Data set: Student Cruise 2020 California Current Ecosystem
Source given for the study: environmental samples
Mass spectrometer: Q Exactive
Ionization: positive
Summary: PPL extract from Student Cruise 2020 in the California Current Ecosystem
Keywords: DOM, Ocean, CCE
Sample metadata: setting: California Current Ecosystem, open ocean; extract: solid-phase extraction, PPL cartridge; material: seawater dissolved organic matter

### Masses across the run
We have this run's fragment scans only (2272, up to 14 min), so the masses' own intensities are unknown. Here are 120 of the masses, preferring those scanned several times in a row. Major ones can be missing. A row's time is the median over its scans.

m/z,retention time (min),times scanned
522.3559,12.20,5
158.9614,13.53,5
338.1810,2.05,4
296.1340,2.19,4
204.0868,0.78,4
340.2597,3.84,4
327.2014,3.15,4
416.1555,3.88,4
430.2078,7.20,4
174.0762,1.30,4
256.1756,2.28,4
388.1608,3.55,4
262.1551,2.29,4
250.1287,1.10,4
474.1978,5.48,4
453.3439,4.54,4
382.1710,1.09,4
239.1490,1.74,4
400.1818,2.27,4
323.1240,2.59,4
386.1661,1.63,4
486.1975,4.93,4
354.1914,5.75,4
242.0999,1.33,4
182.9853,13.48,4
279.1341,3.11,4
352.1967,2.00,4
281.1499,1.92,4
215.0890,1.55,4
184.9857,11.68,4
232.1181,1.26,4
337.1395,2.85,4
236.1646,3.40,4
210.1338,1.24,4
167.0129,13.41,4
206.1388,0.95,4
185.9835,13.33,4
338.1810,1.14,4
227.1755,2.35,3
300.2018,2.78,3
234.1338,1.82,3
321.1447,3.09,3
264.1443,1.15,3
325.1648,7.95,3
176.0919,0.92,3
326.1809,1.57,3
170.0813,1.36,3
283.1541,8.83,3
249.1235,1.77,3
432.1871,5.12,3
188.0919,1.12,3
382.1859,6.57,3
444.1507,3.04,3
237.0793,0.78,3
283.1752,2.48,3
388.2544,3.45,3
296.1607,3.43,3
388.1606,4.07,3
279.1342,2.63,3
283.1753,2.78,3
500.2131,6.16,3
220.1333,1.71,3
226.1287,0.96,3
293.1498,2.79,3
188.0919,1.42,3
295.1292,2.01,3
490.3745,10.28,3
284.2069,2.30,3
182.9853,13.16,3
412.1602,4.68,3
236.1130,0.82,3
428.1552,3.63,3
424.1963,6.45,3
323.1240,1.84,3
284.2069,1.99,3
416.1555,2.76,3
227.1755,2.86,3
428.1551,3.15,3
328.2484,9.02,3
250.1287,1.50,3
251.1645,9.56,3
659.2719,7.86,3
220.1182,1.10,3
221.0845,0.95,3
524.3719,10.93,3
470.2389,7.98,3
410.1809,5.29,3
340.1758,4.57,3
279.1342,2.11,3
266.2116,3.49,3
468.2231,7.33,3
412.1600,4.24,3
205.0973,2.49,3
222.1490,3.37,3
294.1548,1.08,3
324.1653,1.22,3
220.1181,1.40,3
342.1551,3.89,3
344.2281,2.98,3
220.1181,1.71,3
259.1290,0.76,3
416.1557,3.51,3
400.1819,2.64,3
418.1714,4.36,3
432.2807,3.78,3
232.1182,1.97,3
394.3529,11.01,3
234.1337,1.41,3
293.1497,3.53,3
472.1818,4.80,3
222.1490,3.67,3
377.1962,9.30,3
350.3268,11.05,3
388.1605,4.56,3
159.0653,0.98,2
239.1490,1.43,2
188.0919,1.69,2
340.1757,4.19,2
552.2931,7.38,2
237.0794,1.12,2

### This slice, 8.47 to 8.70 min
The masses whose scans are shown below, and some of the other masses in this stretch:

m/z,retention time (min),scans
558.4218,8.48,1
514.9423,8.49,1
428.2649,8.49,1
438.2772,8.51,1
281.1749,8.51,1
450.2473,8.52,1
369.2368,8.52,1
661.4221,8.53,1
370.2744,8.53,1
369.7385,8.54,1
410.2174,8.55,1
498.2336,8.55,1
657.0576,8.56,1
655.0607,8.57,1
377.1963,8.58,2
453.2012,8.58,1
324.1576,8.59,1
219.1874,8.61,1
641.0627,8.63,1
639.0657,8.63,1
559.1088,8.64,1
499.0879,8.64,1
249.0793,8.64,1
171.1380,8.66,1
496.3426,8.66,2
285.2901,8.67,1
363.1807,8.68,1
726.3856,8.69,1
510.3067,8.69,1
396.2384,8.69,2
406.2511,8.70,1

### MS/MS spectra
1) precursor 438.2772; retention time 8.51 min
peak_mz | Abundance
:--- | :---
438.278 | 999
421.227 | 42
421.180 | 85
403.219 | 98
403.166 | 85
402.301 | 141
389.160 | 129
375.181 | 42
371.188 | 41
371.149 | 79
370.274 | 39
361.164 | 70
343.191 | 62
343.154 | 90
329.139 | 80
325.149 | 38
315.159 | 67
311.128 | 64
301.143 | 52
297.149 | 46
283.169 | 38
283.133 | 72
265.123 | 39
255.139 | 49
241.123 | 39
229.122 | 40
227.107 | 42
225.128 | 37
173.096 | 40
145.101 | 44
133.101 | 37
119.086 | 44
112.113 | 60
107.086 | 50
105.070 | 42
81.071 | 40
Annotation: Best ion formula, uncertain: C25H41ClNO3+.

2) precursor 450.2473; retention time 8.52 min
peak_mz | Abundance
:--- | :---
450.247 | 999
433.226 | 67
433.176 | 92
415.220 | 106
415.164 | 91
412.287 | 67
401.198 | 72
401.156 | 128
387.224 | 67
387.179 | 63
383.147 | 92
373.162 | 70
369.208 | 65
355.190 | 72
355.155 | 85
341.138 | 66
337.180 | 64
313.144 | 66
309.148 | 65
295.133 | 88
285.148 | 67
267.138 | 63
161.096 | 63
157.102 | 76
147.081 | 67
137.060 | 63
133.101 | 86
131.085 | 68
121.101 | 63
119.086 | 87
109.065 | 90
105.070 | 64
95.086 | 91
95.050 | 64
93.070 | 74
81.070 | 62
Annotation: Best ion formula, uncertain: C22H37NNaO7+. Another ion of the same compound would help confirm this.
Annotated peaks:
- m/z 81.070 C6H9+
- m/z 93.070 C7H9+
- m/z 95.050 C6H7O+
- m/z 95.086 C7H11+
- m/z 105.070 C8H9+
- m/z 109.065 C7H9O+
- m/z 119.086 C9H11+
- m/z 121.101 C9H13+
- m/z 131.085 C10H11+
- m/z 133.101 C10H13+
- m/z 137.060 C8H9O2+
- m/z 147.081 C10H11O+
- m/z 157.102 C12H13+
- m/z 161.096 C11H13O+
- m/z 285.148 C16H22NaO3+ (loss of C6H15NO4)
- m/z 313.144 C19H21O4+
- m/z 450.247 precursor

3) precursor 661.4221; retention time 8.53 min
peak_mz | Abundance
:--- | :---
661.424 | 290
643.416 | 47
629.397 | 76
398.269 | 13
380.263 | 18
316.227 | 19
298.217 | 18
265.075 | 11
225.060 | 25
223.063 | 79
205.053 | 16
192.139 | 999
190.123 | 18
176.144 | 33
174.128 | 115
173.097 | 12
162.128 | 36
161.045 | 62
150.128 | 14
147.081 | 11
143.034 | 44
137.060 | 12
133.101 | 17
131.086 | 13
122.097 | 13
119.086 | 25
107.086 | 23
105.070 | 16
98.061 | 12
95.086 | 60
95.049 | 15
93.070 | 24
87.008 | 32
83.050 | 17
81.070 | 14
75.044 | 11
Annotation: By mass alone: 174.128 C12H16N+, 95.086 C7H11+.

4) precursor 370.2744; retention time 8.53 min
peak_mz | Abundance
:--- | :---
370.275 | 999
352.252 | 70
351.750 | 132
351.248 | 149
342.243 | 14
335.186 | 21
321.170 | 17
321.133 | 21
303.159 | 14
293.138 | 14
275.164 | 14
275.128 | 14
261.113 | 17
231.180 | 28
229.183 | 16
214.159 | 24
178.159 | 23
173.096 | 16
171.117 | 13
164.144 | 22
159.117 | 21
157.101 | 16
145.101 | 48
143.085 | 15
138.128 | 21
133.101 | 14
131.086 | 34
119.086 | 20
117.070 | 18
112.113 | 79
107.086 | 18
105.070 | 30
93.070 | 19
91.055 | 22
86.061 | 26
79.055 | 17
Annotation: By mass alone: 164.144 C11H18N+, 159.117 C12H15+, 145.101 C11H13+, 133.101 C10H13+, 131.086 C10H11+, 119.086 C9H11+, 117.070 C9H9+, 112.113 C7H14N+, 107.086 C8H11+, 105.070 C8H9+, 93.070 C7H9+, 91.055 C7H7+, 86.061 C4H8NO+, 79.055 C6H7+.

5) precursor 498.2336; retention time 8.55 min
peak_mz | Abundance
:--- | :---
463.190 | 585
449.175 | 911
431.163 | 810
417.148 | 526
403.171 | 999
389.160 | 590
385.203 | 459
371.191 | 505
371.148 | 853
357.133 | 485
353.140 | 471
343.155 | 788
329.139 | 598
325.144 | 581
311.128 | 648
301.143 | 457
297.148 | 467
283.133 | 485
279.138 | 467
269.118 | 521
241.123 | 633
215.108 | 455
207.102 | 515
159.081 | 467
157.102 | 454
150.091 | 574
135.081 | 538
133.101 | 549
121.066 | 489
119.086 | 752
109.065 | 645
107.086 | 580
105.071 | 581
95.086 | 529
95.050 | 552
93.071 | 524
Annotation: Best ion formula, uncertain: C24H36NO10+.
Annotated peaks:
- m/z 93.071 C7H9+
- m/z 95.050 C6H7O+
- m/z 95.086 C7H11+
- m/z 105.071 C8H9+
- m/z 107.086 C8H11+
- m/z 109.065 C7H9O+
- m/z 119.086 C9H11+
- m/z 121.066 C8H9O+
- m/z 133.101 C10H13+
- m/z 135.081 C9H11O+
- m/z 150.091 C9H12NO+
- m/z 157.102 C12H13+
- m/z 159.081 C11H11O+
- m/z 207.102 C12H15O3+
- m/z 215.108 C14H15O2+
- m/z 241.123 C16H17O2+
- m/z 269.118 C17H17O3+
- m/z 353.140 C21H21O5+
- m/z 385.203 C23H29O5+
- m/z 389.160 C21H25O7+

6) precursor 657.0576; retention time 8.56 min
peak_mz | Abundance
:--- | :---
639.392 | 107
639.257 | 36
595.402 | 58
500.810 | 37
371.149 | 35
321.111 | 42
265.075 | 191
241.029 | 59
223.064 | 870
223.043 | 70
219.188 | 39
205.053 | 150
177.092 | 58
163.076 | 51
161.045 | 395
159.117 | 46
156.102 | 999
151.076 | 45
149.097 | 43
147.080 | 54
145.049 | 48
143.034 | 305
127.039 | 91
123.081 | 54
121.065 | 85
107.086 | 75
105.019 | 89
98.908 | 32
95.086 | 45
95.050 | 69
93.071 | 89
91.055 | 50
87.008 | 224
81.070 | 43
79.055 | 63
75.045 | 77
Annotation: By mass alone: 156.102 C8H14NO2+, 143.034 C6H7O4+, 127.039 C6H7O3+, 123.081 C8H11O+, 121.065 C8H9O+, 107.086 C8H11+, 105.019 C3H5O4+, 95.050 C6H7O+, 93.071 C7H9+, 87.008 C3H3O3+, 79.055 C6H7+, 75.045 C3H7O2+.

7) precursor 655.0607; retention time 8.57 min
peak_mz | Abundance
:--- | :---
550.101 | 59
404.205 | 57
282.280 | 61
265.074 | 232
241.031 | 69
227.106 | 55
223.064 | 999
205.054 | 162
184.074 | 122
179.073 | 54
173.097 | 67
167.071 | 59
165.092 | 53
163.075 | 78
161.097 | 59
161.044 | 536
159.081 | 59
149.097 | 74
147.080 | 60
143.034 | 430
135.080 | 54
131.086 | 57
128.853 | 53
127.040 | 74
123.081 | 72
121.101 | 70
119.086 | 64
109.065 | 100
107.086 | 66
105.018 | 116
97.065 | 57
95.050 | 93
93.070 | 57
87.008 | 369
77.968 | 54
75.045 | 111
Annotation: By mass alone: 149.097 C10H13O+, 143.034 C6H7O4+, 131.086 C10H11+, 127.040 C6H7O3+, 123.081 C8H11O+, 119.086 C9H11+, 109.065 C7H9O+, 107.086 C8H11+, 105.018 C3H5O4+, 97.065 C6H9O+, 95.050 C6H7O+, 93.070 C7H9+, 87.008 C3H3O3+, 75.045 C3H7O2+.

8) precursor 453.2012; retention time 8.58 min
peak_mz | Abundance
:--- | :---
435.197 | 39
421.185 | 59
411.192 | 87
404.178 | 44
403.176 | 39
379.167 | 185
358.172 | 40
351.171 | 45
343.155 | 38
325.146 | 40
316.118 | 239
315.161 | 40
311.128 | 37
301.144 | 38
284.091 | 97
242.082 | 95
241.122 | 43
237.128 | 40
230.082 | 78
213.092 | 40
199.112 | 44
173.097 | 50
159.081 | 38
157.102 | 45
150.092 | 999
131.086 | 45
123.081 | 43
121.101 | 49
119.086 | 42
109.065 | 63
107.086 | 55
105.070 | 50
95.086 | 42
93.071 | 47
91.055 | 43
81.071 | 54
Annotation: Best ion formula, uncertain: C25H29N2O6+.
Annotated peaks:
- m/z 81.071 C6H9+
- m/z 91.055 C7H7+
- m/z 93.071 C7H9+
- m/z 95.086 C7H11+
- m/z 105.070 C8H9+
- m/z 107.086 C8H11+
- m/z 109.065 C7H9O+
- m/z 119.086 C9H11+
- m/z 121.101 C9H13+
- m/z 123.081 C8H11O+
- m/z 131.086 C10H11+
- m/z 150.092 C9H12NO+
- m/z 157.102 C12H13+
- m/z 173.097 C12H13O+
- m/z 199.112 C14H15O+
- m/z 213.092 C14H13O2+
- m/z 230.082 C13H12NO3+
- m/z 237.128 C17H17O+
- m/z 241.122 C16H17O2+
- m/z 242.082 C14H12NO3+
- m/z 325.146 C20H21O4+ (loss of C5H8N2O2)
- m/z 379.167 C22H23N2O4+ (loss of C3H6O2)
- m/z 411.192 C23H27N2O5+ (loss of C2H2O)

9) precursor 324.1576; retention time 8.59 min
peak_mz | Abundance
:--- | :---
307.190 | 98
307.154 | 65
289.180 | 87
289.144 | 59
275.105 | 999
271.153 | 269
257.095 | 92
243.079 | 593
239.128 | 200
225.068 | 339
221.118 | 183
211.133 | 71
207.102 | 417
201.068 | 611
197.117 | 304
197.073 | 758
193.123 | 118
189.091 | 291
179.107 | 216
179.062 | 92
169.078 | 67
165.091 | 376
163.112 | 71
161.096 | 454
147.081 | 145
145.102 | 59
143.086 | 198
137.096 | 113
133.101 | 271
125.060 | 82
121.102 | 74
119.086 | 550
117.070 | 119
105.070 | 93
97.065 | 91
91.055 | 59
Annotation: Likely calcium adduct ion: CaC12H27N3O3Na+.

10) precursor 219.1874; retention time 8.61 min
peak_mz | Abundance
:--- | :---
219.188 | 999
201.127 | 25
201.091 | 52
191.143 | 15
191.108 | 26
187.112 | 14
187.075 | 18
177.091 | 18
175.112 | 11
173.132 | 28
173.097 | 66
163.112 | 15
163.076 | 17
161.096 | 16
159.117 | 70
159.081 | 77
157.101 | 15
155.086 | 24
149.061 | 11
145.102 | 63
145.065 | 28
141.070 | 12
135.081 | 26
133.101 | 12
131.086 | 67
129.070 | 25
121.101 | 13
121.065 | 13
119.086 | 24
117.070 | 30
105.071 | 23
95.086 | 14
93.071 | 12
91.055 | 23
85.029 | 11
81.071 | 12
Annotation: By mass alone: 145.102 C11H13+, 133.101 C10H13+, 131.086 C10H11+, 119.086 C9H11+, 117.070 C9H9+, 105.071 C8H9+, 95.086 C7H11+, 93.071 C7H9+, 91.055 C7H7+, 81.071 C6H9+.

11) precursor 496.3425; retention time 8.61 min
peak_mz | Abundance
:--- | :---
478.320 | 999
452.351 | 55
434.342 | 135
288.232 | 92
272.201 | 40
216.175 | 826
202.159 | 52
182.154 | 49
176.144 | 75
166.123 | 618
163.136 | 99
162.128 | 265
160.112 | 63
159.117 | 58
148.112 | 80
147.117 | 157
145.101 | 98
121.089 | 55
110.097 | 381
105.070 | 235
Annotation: The ion is C31H46NO4+.
Annotated peaks:
- m/z 105.070 C8H9+
- m/z 110.097 C7H12N+
- m/z 145.101 C11H13+
- m/z 147.117 C11H15+
- m/z 148.112 C10H14N+
- m/z 159.117 C12H15+
- m/z 160.112 C11H14N+
- m/z 162.128 C11H16N+
- m/z 166.123 C10H16NO+
- m/z 176.144 C12H18N+
- m/z 182.154 C11H20NO+
- m/z 216.175 C15H22N+

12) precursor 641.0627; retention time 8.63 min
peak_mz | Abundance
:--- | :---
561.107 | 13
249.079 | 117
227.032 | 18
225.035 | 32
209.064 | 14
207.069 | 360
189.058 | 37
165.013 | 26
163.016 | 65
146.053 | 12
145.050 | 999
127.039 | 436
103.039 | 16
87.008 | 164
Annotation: By mass alone: 127.039 C6H7O3+, 87.008 C3H3O3+.

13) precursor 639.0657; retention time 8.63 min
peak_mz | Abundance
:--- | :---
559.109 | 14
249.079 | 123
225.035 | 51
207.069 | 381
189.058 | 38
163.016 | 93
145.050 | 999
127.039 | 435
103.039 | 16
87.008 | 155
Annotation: By mass alone: 127.039 C6H7O3+, 87.008 C3H3O3+.

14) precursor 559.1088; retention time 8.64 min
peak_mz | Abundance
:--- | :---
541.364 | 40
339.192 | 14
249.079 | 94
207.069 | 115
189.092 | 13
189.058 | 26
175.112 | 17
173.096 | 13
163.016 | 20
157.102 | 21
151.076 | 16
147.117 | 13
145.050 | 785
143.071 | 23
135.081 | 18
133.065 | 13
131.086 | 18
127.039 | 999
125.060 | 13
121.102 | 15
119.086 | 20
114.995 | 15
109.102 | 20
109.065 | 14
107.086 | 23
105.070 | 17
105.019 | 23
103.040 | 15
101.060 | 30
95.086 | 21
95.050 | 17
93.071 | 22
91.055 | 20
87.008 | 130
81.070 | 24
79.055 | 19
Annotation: By mass alone: 127.039 C6H7O3+, 87.008 C3H3O3+.

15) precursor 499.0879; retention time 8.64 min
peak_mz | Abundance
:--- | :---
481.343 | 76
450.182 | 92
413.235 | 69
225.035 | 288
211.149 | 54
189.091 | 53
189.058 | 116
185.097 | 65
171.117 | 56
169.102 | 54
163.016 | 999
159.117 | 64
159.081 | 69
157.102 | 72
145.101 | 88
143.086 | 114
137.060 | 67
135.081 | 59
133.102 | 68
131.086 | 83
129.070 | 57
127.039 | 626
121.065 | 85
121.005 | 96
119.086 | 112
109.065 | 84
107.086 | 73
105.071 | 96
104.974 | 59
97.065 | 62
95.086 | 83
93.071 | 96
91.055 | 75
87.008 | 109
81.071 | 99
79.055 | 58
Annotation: By mass alone: 171.117 C13H15+, 169.102 C13H13+, 159.117 C12H15+, 159.081 C11H11O+, 157.102 C12H13+, 145.101 C11H13+, 143.086 C11H11+, 135.081 C9H11O+, 133.102 C10H13+, 131.086 C10H11+, 129.070 C10H9+, 127.039 C6H7O3+, 121.065 C8H9O+, 119.086 C9H11+, 109.065 C7H9O+, 107.086 C8H11+, 105.071 C8H9+, 97.065 C6H9O+, 95.086 C7H11+, 93.071 C7H9+, 91.055 C7H7+, 87.008 C3H3O3+, 81.071 C6H9+, 79.055 C6H7+.

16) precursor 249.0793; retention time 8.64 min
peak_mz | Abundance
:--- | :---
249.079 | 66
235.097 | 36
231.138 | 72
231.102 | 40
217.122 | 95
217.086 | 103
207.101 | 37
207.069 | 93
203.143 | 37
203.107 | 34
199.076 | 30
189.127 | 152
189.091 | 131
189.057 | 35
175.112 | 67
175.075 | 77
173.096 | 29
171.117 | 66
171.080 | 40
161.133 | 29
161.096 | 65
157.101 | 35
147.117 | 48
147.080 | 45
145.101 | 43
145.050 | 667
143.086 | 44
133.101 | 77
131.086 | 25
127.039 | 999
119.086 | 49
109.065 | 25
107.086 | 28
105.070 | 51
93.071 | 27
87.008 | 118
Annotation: Ranked ion formulas (unconfirmed): C10H17O5S+ 0.55. Top candidate: [M+H]+ of C10H16O5S. If C10H17O5S+: assigned ions: 207.069 C8H15O4S+, 147.080 C10H11O+, 145.050 C6H9O4+, 133.101 C10H13+, 127.039 C6H7O3+, 119.086 C9H11+, 105.070 C8H9+, 87.008 C3H3O3+.

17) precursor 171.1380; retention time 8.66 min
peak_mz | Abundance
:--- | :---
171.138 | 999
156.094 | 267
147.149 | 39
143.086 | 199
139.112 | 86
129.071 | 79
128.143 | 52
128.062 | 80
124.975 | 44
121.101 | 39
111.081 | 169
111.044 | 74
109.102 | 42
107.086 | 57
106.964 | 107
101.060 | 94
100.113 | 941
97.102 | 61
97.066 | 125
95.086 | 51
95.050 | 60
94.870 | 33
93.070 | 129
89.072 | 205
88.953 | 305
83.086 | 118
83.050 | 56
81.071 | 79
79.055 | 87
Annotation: Likely formula C10H18O2 ([M+H]+, ion C10H19O2+).

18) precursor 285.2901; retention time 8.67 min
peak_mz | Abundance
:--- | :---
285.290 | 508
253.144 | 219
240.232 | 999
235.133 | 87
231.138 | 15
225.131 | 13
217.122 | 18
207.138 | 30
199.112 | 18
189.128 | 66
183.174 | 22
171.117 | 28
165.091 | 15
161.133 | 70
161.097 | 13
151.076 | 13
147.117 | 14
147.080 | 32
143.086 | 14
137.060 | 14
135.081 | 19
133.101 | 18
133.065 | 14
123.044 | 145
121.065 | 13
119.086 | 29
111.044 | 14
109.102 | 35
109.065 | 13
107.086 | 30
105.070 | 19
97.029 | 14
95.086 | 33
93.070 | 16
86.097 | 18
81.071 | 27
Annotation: Tentatively N-[3-(Dimethylamino)propyl]dodecanamide, CCCCCCCCCCCC(=O)NCCCN(C)C or a related isomer (C17H36N2O, [M+H]+).
Annotated peaks:
- m/z 240.232 C15H30NO+ (loss of C2H7N)
- m/z 285.290 precursor

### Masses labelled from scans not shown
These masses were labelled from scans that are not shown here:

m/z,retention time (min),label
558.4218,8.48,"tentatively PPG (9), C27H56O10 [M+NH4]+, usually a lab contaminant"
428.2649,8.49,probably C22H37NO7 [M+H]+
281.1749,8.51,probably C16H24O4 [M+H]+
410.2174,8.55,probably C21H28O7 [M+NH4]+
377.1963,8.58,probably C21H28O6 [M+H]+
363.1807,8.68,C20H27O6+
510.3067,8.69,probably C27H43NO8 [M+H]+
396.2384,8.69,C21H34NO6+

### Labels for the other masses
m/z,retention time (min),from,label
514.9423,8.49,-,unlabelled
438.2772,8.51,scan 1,tentatively C25H41ClNO3+
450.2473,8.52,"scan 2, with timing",probably [M+Na]+ of the molecule that gives 428.2649 (C22H37NO7)
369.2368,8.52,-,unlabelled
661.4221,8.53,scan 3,unlabelled
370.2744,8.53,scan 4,unlabelled
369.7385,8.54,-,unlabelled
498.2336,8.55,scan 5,tentatively C24H36NO10+
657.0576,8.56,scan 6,unlabelled
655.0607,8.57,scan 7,unlabelled
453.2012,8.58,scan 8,tentatively C25H29N2O6+
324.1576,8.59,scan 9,probably a calcium adduct ion
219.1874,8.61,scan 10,unlabelled
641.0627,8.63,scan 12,unlabelled
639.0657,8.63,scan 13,unlabelled
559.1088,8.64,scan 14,unlabelled
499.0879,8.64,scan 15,unlabelled
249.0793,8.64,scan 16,unlabelled
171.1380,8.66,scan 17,probably C10H18O2 [M+H]+
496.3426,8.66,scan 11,C31H46NO4+
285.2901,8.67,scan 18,"tentatively N-[3-(Dimethylamino)propyl]dodecanamide or an isomer, C17H36N2O [M+H]+, usually a lab contaminant"
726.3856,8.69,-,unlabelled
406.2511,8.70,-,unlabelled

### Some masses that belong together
- At 8.49 min, 2 masses probably come from one molecule, C22H37NO7: 428.2649 [M+H]+ and 450.2473 [M+Na]+.